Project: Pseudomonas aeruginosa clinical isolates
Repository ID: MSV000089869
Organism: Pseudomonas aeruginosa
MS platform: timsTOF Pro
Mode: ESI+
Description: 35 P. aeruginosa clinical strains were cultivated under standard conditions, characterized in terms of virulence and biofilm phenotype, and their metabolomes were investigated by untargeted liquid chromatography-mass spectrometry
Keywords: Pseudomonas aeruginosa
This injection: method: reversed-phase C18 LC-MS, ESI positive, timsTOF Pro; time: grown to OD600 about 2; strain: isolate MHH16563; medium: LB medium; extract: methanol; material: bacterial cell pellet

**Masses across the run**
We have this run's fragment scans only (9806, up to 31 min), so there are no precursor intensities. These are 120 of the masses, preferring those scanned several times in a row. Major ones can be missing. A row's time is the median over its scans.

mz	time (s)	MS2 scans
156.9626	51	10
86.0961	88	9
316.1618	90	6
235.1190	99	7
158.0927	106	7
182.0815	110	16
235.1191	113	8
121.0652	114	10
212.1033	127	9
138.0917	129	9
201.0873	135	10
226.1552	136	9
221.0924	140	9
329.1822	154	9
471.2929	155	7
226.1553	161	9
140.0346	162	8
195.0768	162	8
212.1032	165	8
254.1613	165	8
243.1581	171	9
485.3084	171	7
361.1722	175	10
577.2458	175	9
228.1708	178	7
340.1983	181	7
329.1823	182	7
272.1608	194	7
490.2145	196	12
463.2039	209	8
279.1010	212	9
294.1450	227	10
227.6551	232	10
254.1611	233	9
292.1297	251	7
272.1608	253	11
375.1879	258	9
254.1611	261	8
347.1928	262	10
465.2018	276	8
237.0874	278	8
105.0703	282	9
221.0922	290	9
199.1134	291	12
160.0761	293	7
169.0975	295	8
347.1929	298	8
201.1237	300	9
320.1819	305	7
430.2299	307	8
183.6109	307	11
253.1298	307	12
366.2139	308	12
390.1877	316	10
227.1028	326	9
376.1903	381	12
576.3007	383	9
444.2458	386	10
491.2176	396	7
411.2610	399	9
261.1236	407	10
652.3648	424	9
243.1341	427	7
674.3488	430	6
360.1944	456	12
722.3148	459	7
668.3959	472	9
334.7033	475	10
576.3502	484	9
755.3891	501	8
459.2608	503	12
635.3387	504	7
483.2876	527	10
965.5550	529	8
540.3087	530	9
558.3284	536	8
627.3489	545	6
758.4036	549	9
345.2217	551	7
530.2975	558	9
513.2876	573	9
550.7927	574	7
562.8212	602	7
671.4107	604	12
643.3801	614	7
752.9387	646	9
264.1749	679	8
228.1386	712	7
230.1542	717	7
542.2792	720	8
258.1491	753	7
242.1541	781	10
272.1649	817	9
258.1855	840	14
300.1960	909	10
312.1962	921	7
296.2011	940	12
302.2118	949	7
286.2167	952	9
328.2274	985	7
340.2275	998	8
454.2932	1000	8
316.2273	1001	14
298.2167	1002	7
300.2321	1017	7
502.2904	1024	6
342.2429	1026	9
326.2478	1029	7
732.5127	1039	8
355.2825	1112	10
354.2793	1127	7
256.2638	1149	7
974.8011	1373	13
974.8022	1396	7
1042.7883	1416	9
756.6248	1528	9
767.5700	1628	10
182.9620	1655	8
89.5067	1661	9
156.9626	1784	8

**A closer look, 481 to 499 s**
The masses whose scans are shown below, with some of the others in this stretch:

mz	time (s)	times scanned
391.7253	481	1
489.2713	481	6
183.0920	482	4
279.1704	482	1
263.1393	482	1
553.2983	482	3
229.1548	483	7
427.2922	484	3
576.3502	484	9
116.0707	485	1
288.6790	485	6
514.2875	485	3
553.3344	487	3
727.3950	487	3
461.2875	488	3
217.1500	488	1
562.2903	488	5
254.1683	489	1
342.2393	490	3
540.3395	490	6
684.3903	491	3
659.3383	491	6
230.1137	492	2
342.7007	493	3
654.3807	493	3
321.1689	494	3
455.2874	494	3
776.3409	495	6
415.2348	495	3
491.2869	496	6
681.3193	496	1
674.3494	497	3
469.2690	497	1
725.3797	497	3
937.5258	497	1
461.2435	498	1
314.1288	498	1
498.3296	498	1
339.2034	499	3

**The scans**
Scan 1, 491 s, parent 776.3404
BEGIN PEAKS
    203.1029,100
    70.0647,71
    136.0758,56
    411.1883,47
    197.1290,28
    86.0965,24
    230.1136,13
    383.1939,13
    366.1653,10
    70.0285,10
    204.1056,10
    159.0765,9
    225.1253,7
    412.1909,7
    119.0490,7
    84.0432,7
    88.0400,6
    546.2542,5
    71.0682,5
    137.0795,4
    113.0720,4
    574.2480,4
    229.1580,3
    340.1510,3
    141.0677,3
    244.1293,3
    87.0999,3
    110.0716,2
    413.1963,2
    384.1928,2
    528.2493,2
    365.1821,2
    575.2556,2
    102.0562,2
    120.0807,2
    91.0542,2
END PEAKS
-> Fragments with one fitting formula: 159.0765 C6H11N2O3+, 136.0758 C8H10NO+, 88.0400 C3H6NO2+, 86.0965 C5H12N+, 70.0647 C4H8N+, 70.0285 C3H4NO+.

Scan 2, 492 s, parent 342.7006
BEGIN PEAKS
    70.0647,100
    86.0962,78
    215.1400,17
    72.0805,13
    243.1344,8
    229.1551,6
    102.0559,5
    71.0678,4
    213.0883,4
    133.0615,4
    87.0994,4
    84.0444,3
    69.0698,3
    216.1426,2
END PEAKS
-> Fragments with one fitting formula: 86.0962 C5H12N+, 72.0805 C4H10N+, 70.0647 C4H8N+.

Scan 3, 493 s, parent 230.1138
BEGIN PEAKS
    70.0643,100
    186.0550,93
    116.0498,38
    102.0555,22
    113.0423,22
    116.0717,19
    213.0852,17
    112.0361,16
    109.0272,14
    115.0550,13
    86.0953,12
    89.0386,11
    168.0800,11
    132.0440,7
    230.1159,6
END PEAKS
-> Best ion formula, uncertain: C9H16N3O4+. This scan alone may not settle the call.
Ranked candidates for C9H15N3O4 [M+H]+: 9% Pro-Gly-Gly, O=C(O)CNC(=O)CNC(=O)C1CCCN1; 5% prolylasparagine, NC(=O)CC(NC(=O)C1CCCN1)C(=O)O; 86% something else
Annotated peaks: m/z 70.0643 C4H8N+; m/z 89.0386 C7H5+; m/z 102.0555 C4H8NO2+; m/z 109.0272 C4H3N3O+•; m/z 116.0498 C8H6N+; m/z 116.0717 C5H10NO2+; m/z 132.0440 C8H6NO+; m/z 230.1159 C9H16N3O4+ (precursor)

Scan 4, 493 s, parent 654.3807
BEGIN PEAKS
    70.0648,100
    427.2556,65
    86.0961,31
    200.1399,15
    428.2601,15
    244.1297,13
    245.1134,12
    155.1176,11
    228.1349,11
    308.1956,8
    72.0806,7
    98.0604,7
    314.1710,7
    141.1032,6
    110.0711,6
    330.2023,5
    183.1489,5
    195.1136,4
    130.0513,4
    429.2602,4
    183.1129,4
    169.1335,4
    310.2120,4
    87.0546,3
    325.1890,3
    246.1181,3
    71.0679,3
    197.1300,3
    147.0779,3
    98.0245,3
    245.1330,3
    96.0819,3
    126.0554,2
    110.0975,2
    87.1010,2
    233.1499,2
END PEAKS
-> Ion C30H52N7O9+, likely [M+H]+ of C30H51N7O9; structure open.
Ranked candidates for C30H51N7O9 [M+H]+: 52% CCC(C)C(NC(=O)C(N)CC(N)=O)C(=O)N1CCCC1C(=O)N1CCCC1C(=O)NC(CC(C)C)C(=O)NC(C(=O)O)C(C)O; 6% CC(C)CC(NC(=O)C1CCCN1C(=O)C1CCCN1C(=O)C(CC(C)C)NC(=O)C(N)CC(N)=O)C(=O)NC(C(=O)O)C(C)O; 3% CCC(C)C(NC(=O)C1CCCN1C(=O)C1CCCN1C(=O)C(NC(=O)C(N)CC(N)=O)C(C)CC)C(=O)NC(C(=O)O)C(C)O (in silico); 39% something else
Annotated peaks: m/z 70.0648 C4H8N+; m/z 72.0806 C4H10N+; m/z 86.0961 C5H12N+; m/z 98.0604 C5H8NO+; m/z 110.0711 C5H8N3+; m/z 141.1032 C7H13N2O+; m/z 155.1176 C8H15N2O+; m/z 183.1489 C10H19N2O+; m/z 195.1136 C10H15N2O2+; m/z 200.1399 C9H18N3O2+; m/z 228.1349 C10H18N3O3+; m/z 244.1297 C10H18N3O4+; m/z 245.1134 C10H17N2O5+; m/z 314.1710 C14H24N3O5+; m/z 330.2023 C15H28N3O5+; m/z 427.2556 C20H35N4O6+

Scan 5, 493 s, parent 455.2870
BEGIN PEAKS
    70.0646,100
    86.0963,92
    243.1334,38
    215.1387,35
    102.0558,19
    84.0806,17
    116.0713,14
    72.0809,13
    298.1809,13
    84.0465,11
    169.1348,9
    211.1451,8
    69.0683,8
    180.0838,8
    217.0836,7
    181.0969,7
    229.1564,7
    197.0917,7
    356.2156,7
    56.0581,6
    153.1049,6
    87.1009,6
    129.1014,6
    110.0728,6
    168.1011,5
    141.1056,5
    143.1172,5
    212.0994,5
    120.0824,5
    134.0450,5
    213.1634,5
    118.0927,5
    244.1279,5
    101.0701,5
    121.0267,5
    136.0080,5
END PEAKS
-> Best ion formula, uncertain: C22H39N4O6+. The call may need more than this one scan.
Annotated peaks: m/z 70.0646 C4H8N+; m/z 72.0809 C4H10N+; m/z 84.0806 C5H10N+; m/z 86.0963 C5H12N+; m/z 101.0701 C4H9N2O+; m/z 102.0558 C4H8NO2+; m/z 116.0713 C5H10NO2+; m/z 134.0450 C4H8NO4+; m/z 143.1172 C7H15N2O+; m/z 169.1348 C9H17N2O+; m/z 181.0969 C9H13N2O2+; m/z 197.0917 C9H13N2O3+; m/z 211.1451 C11H19N2O2+; m/z 213.1634 C16H21+; m/z 215.1387 C10H19N2O3+; m/z 243.1334 C11H19N2O4+; m/z 298.1809 C19H24NO2+

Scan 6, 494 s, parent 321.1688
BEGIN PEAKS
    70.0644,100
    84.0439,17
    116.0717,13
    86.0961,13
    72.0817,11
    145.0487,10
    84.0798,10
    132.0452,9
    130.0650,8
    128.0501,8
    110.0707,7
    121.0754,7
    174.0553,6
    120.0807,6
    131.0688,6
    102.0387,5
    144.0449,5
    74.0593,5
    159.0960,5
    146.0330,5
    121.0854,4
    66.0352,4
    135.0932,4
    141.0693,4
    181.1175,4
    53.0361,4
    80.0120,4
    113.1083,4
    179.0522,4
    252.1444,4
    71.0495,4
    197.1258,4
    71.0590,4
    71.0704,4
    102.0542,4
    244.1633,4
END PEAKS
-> Fragments with one fitting formula: 130.0650 C9H8N+, 128.0501 C9H6N+, 120.0807 C8H10N+, 86.0961 C5H12N+, 84.0439 C4H6NO+.

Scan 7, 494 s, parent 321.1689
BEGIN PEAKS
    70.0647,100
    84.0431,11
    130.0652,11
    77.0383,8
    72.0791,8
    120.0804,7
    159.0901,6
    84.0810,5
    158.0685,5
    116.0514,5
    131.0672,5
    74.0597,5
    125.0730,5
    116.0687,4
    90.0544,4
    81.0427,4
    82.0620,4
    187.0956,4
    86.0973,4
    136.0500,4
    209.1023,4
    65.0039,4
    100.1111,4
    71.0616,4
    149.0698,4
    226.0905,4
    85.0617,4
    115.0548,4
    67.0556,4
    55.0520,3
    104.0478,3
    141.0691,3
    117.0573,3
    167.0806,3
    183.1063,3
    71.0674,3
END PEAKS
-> Fragments with one fitting formula: 130.0652 C9H8N+, 120.0804 C8H10N+, 84.0810 C5H10N+, 77.0383 C6H5+, 70.0647 C4H8N+.

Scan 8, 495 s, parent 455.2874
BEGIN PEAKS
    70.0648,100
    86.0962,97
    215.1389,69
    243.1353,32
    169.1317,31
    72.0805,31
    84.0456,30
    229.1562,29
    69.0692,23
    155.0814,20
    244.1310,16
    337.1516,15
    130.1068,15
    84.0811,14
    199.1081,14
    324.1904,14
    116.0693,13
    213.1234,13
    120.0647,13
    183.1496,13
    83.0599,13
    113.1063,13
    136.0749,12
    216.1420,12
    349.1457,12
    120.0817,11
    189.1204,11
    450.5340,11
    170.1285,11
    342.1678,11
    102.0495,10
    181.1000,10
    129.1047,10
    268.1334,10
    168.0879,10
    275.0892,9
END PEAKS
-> Fragments with one fitting formula: 170.1285 C8H16N3O+, 86.0962 C5H12N+, 84.0811 C5H10N+, 83.0599 C4H7N2+, 72.0805 C4H10N+, 70.0648 C4H8N+.

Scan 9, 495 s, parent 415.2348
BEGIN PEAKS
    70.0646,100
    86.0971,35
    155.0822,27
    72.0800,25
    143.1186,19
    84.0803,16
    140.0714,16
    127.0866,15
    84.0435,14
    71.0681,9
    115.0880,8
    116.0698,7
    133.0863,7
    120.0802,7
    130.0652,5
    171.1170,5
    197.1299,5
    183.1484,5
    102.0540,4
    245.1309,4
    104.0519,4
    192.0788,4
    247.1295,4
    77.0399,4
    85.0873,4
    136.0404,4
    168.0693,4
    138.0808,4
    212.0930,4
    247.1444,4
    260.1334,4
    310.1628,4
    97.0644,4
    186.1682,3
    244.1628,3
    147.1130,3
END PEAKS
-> Ion C22H31N4O4+, likely [M+H]+ of C22H30N4O4; structure open. This scan alone may not settle the call.
Annotated peaks: m/z 70.0646 C4H8N+; m/z 72.0800 C4H10N+; m/z 84.0803 C5H10N+; m/z 86.0971 C5H12N+; m/z 120.0802 C8H10N+; m/z 127.0866 C6H11N2O+; m/z 130.0652 C9H8N+; m/z 140.0714 C7H10NO2+; m/z 143.1186 C7H15N2O+; m/z 155.0822 C7H11N2O2+; m/z 171.1170 C13H15+

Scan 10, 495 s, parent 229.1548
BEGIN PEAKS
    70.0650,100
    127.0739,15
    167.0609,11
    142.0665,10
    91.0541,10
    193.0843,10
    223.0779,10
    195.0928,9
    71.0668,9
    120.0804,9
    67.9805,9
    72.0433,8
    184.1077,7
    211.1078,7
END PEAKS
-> Best ion formula, uncertain: C11H21N2O3+. Class: Carboxylic acids and derivatives. May be an in-source fragment.
Annotated peaks: m/z 70.0650 C4H8N+; m/z 91.0541 C7H7+; m/z 120.0804 C8H10N+

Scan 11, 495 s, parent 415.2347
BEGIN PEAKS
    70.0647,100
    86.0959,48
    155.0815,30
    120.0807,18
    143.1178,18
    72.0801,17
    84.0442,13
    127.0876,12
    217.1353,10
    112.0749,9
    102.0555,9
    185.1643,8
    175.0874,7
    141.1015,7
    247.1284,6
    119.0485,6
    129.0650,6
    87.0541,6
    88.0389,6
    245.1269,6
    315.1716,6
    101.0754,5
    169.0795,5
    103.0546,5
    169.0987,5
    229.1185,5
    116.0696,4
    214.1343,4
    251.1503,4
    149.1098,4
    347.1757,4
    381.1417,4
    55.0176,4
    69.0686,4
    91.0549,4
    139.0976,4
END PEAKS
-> Ion C22H31N4O4+, likely [M+H]+ of C22H30N4O4; structure open. This scan alone may not settle the call.
Annotated peaks: m/z 55.0176 C3H3O+; m/z 70.0647 C4H8N+; m/z 72.0801 C4H10N+; m/z 84.0442 C4H6NO+; m/z 86.0959 C5H12N+; m/z 88.0389 C3H6NO2+; m/z 91.0549 C7H7+; m/z 102.0555 C4H8NO2+; m/z 103.0546 C8H7+; m/z 119.0485 C8H7O+; m/z 120.0807 C8H10N+; m/z 127.0876 C6H11N2O+; m/z 139.0976 C6H11N4+; m/z 141.1015 C7H13N2O+; m/z 143.1178 C7H15N2O+; m/z 155.0815 C7H11N2O2+; m/z 175.0874 C10H11N2O+; m/z 185.1643 C10H21N2O+; m/z 214.1343 C13H16N3+; m/z 229.1185 C10H17N2O4+; m/z 251.1503 C12H19N4O2+; m/z 315.1716 C18H23N2O3+

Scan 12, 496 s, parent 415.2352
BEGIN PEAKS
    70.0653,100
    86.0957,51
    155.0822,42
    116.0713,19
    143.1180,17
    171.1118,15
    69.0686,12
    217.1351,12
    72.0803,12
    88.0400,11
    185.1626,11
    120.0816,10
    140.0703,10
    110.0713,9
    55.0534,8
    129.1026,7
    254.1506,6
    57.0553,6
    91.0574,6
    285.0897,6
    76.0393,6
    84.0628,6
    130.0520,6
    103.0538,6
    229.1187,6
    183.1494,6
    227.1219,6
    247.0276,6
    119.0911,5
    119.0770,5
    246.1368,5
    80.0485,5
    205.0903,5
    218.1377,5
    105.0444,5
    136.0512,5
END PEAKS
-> Ion C22H31N4O4+, likely [M+H]+ of C22H30N4O4; structure open. This scan alone may not settle the call.
Annotated peaks: m/z 55.0534 C4H7+; m/z 70.0653 C4H8N+; m/z 72.0803 C4H10N+; m/z 76.0393 C2H6NO2+; m/z 86.0957 C5H12N+; m/z 88.0400 C3H6NO2+; m/z 103.0538 C8H7+; m/z 105.0444 C6H5N2+; m/z 110.0713 C5H8N3+; m/z 116.0713 C5H10NO2+; m/z 120.0816 C8H10N+; m/z 129.1026 C6H13N2O+; m/z 136.0512 C6H6N3O+; m/z 140.0703 C7H10NO2+; m/z 143.1180 C7H15N2O+; m/z 155.0822 C7H11N2O2+; m/z 183.1494 C10H19N2O+; m/z 229.1187 C10H17N2O4+; m/z 254.1506 C12H20N3O3+

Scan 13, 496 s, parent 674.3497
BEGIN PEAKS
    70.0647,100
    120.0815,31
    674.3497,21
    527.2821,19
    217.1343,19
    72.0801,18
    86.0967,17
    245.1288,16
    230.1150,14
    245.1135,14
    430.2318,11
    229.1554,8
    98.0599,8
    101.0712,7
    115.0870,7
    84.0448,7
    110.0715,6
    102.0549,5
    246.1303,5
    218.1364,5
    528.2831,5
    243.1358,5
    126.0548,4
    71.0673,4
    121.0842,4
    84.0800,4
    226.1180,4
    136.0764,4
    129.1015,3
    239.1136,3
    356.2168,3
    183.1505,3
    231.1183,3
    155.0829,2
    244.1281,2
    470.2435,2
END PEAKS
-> [M+H]+ of C32H47N7O9; a weak lead is CC(C)C(NC(=O)C(CO)NC(=O)C(CCC(N)=O)NC(=O)C1CCCN1C(=O)C1CCCN1C(=O)C(N)Cc1ccccc1)C(=O)O or something close to it. This scan alone may not settle the call.
Annotated peaks: m/z 70.0647 C4H8N+; m/z 72.0801 C4H10N+; m/z 84.0448 C4H6NO+; m/z 86.0967 C5H12N+; m/z 98.0599 C5H8NO+; m/z 101.0712 C4H9N2O+; m/z 102.0549 C4H8NO2+; m/z 110.0715 C5H8N3+; m/z 115.0870 C5H11N2O+; m/z 120.0815 C8H10N+; m/z 126.0548 C6H8NO2+; m/z 217.1343 C13H17N2O+; m/z 229.1554 C11H21N2O3+; m/z 230.1150 C10H12N7+; m/z 243.1358 C12H15N6+; m/z 245.1135 C10H17N2O5+; m/z 245.1288 C14H17N2O2+; m/z 527.2821 C23H39N6O8+; m/z 674.3497 C32H48N7O9+ (precursor)

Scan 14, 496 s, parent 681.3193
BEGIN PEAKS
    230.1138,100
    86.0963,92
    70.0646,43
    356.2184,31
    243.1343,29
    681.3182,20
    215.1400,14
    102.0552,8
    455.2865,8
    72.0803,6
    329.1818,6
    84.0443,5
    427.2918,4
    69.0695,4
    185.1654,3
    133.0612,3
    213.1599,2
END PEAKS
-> [M+Na]+ of C32H46N6O9; a weak lead is CC(NC(=O)C(N)C(C)C)C(=O)N1CCCC1C(=O)NC(Cc1ccccc1)C(=O)N1CCCC1C(=O)NC(CCC(=O)O)C(=O)O or something close to it. Another ion of the same compound would help confirm this.
Annotated peaks: m/z 70.0646 C4H8N+; m/z 72.0803 C4H10N+; m/z 84.0443 C4H6NO+; m/z 86.0963 C5H12N+; m/z 102.0552 C4H8NO2+; m/z 230.1138 C9H16N3O4+; m/z 356.2184 C17H30N3O5+; m/z 681.3182 C32H46N6NaO9+ (precursor)

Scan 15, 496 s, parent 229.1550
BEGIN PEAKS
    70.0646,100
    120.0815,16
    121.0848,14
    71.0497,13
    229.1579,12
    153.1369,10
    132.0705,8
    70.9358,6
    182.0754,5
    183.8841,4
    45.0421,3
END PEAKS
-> Best ion formula, uncertain: C11H21N2O3+. May be an in-source fragment.
Annotated peaks: m/z 70.0646 C4H8N+; m/z 71.0497 C4H7O+; m/z 120.0815 C8H10N+

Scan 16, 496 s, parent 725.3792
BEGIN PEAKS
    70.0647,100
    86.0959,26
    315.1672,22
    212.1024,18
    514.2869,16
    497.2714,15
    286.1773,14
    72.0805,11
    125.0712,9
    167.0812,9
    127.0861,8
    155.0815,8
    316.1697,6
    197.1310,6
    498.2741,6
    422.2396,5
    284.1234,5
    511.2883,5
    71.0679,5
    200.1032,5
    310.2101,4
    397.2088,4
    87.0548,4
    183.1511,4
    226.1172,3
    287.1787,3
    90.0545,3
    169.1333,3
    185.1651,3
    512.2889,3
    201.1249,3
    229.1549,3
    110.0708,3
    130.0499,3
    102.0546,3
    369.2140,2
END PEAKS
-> Fragments with one fitting formula: 155.0815 C7H11N2O2+, 125.0712 C6H9N2O+, 72.0805 C4H10N+, 70.0647 C4H8N+.

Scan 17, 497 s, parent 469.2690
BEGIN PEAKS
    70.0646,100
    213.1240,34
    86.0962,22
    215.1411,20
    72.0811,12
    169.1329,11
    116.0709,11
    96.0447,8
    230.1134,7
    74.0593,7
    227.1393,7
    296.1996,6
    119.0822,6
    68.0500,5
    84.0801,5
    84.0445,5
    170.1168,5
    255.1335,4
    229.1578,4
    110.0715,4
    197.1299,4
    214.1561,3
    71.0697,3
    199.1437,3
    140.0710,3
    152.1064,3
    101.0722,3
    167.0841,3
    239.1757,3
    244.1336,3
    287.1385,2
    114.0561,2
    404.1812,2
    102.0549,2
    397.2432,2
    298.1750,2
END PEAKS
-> Fragments with one fitting formula: 119.0822 C4H11N2O2+, 116.0709 C5H10NO2+, 96.0447 C5H6NO+, 86.0962 C5H12N+, 84.0445 C4H6NO+, 72.0811 C4H10N+, 70.0646 C4H8N+, 68.0500 C4H6N+.

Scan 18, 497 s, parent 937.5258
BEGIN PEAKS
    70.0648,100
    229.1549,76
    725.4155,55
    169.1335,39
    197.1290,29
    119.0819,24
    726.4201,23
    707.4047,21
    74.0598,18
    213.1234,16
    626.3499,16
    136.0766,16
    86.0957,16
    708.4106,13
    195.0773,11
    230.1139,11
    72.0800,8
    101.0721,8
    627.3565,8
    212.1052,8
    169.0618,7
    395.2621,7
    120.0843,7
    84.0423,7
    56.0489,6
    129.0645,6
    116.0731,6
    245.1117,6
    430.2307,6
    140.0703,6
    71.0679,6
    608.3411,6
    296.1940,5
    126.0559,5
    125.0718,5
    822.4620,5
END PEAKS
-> Fragments with one fitting formula: 136.0766 C8H10NO+, 125.0718 C6H9N2O+, 119.0819 C4H11N2O2+, 74.0598 C3H8NO+, 70.0648 C4H8N+, 56.0489 C3H6N+.

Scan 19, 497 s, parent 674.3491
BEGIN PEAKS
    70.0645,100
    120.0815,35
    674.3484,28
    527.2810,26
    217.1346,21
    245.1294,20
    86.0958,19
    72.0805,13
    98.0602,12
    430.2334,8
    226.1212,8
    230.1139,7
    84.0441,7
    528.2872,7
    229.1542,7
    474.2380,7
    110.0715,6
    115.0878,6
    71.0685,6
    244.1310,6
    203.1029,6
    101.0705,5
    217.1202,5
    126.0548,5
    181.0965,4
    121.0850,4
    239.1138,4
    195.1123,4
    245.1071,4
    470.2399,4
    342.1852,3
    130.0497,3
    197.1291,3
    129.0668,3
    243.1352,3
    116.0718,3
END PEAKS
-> [M+H]+ of C32H47N7O9; a weak lead is CC(C)C(NC(=O)C(CO)NC(=O)C(CCC(N)=O)NC(=O)C1CCCN1C(=O)C1CCCN1C(=O)C(N)Cc1ccccc1)C(=O)O or something close to it. Class: Polypeptides. This scan alone may not settle the call.
Annotated peaks: m/z 70.0645 C4H8N+; m/z 72.0805 C4H10N+; m/z 84.0441 C4H6NO+; m/z 86.0958 C5H12N+; m/z 98.0602 C5H8NO+; m/z 101.0705 C4H9N2O+; m/z 110.0715 C5H8N3+; m/z 120.0815 C8H10N+; m/z 126.0548 C6H8NO2+; m/z 203.1029 C8H15N2O4+; m/z 217.1202 C10H13N6+; m/z 217.1346 C13H17N2O+; m/z 229.1542 C11H21N2O3+; m/z 230.1139 C9H16N3O4+; m/z 244.1310 C11H14N7+; m/z 245.1294 C14H17N2O2+; m/z 430.2334 C23H32N3O5+; m/z 674.3484 C32H48N7O9+ (precursor)

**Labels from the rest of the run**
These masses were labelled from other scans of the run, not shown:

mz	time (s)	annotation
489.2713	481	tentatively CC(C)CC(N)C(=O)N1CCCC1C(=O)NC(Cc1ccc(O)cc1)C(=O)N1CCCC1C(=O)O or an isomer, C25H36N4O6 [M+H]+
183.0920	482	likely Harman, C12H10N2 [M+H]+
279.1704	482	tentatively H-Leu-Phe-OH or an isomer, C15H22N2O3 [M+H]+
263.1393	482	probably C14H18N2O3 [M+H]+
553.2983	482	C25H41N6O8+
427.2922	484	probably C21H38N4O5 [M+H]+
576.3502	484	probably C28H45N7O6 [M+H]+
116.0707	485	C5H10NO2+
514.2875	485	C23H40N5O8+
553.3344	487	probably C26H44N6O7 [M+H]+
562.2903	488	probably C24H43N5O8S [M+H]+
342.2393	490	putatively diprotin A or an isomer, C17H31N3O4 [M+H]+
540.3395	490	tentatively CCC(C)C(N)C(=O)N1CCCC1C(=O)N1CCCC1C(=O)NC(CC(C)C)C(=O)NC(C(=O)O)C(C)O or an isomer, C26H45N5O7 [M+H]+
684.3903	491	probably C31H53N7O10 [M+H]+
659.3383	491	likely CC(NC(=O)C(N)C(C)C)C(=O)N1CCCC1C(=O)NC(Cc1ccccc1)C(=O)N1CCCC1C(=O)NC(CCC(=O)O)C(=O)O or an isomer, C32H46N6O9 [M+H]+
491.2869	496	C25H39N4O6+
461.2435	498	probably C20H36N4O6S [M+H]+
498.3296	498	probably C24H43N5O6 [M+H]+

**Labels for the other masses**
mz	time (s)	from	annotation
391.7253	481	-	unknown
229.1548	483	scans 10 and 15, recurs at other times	tentatively C11H21N2O3+ (perhaps background, or a peak's tail)
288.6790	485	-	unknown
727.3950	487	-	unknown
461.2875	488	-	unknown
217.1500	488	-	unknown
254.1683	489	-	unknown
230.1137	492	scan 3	tentatively C9H16N3O4+
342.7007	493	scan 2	unknown
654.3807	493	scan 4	probably C30H51N7O9 [M+H]+
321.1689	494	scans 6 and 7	unknown
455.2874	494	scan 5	tentatively C22H39N4O6+
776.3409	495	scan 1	unknown
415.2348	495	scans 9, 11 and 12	probably C22H30N4O4 [M+H]+
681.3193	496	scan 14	tentatively CC(NC(=O)C(N)C(C)C)C(=O)N1CCCC1C(=O)NC(Cc1ccccc1)C(=O)N1CCCC1C(=O)NC(CCC(=O)O)C(=O)O or an isomer, C32H46N6O9 [M+Na]+
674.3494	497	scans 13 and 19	tentatively CC(C)C(NC(=O)C(CO)NC(=O)C(CCC(N)=O)NC(=O)C1CCCN1C(=O)C1CCCN1C(=O)C(N)Cc1ccccc1)C(=O)O or an isomer, C32H47N7O9 [M+H]+
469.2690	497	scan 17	unknown
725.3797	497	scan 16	unknown
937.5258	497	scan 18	unknown
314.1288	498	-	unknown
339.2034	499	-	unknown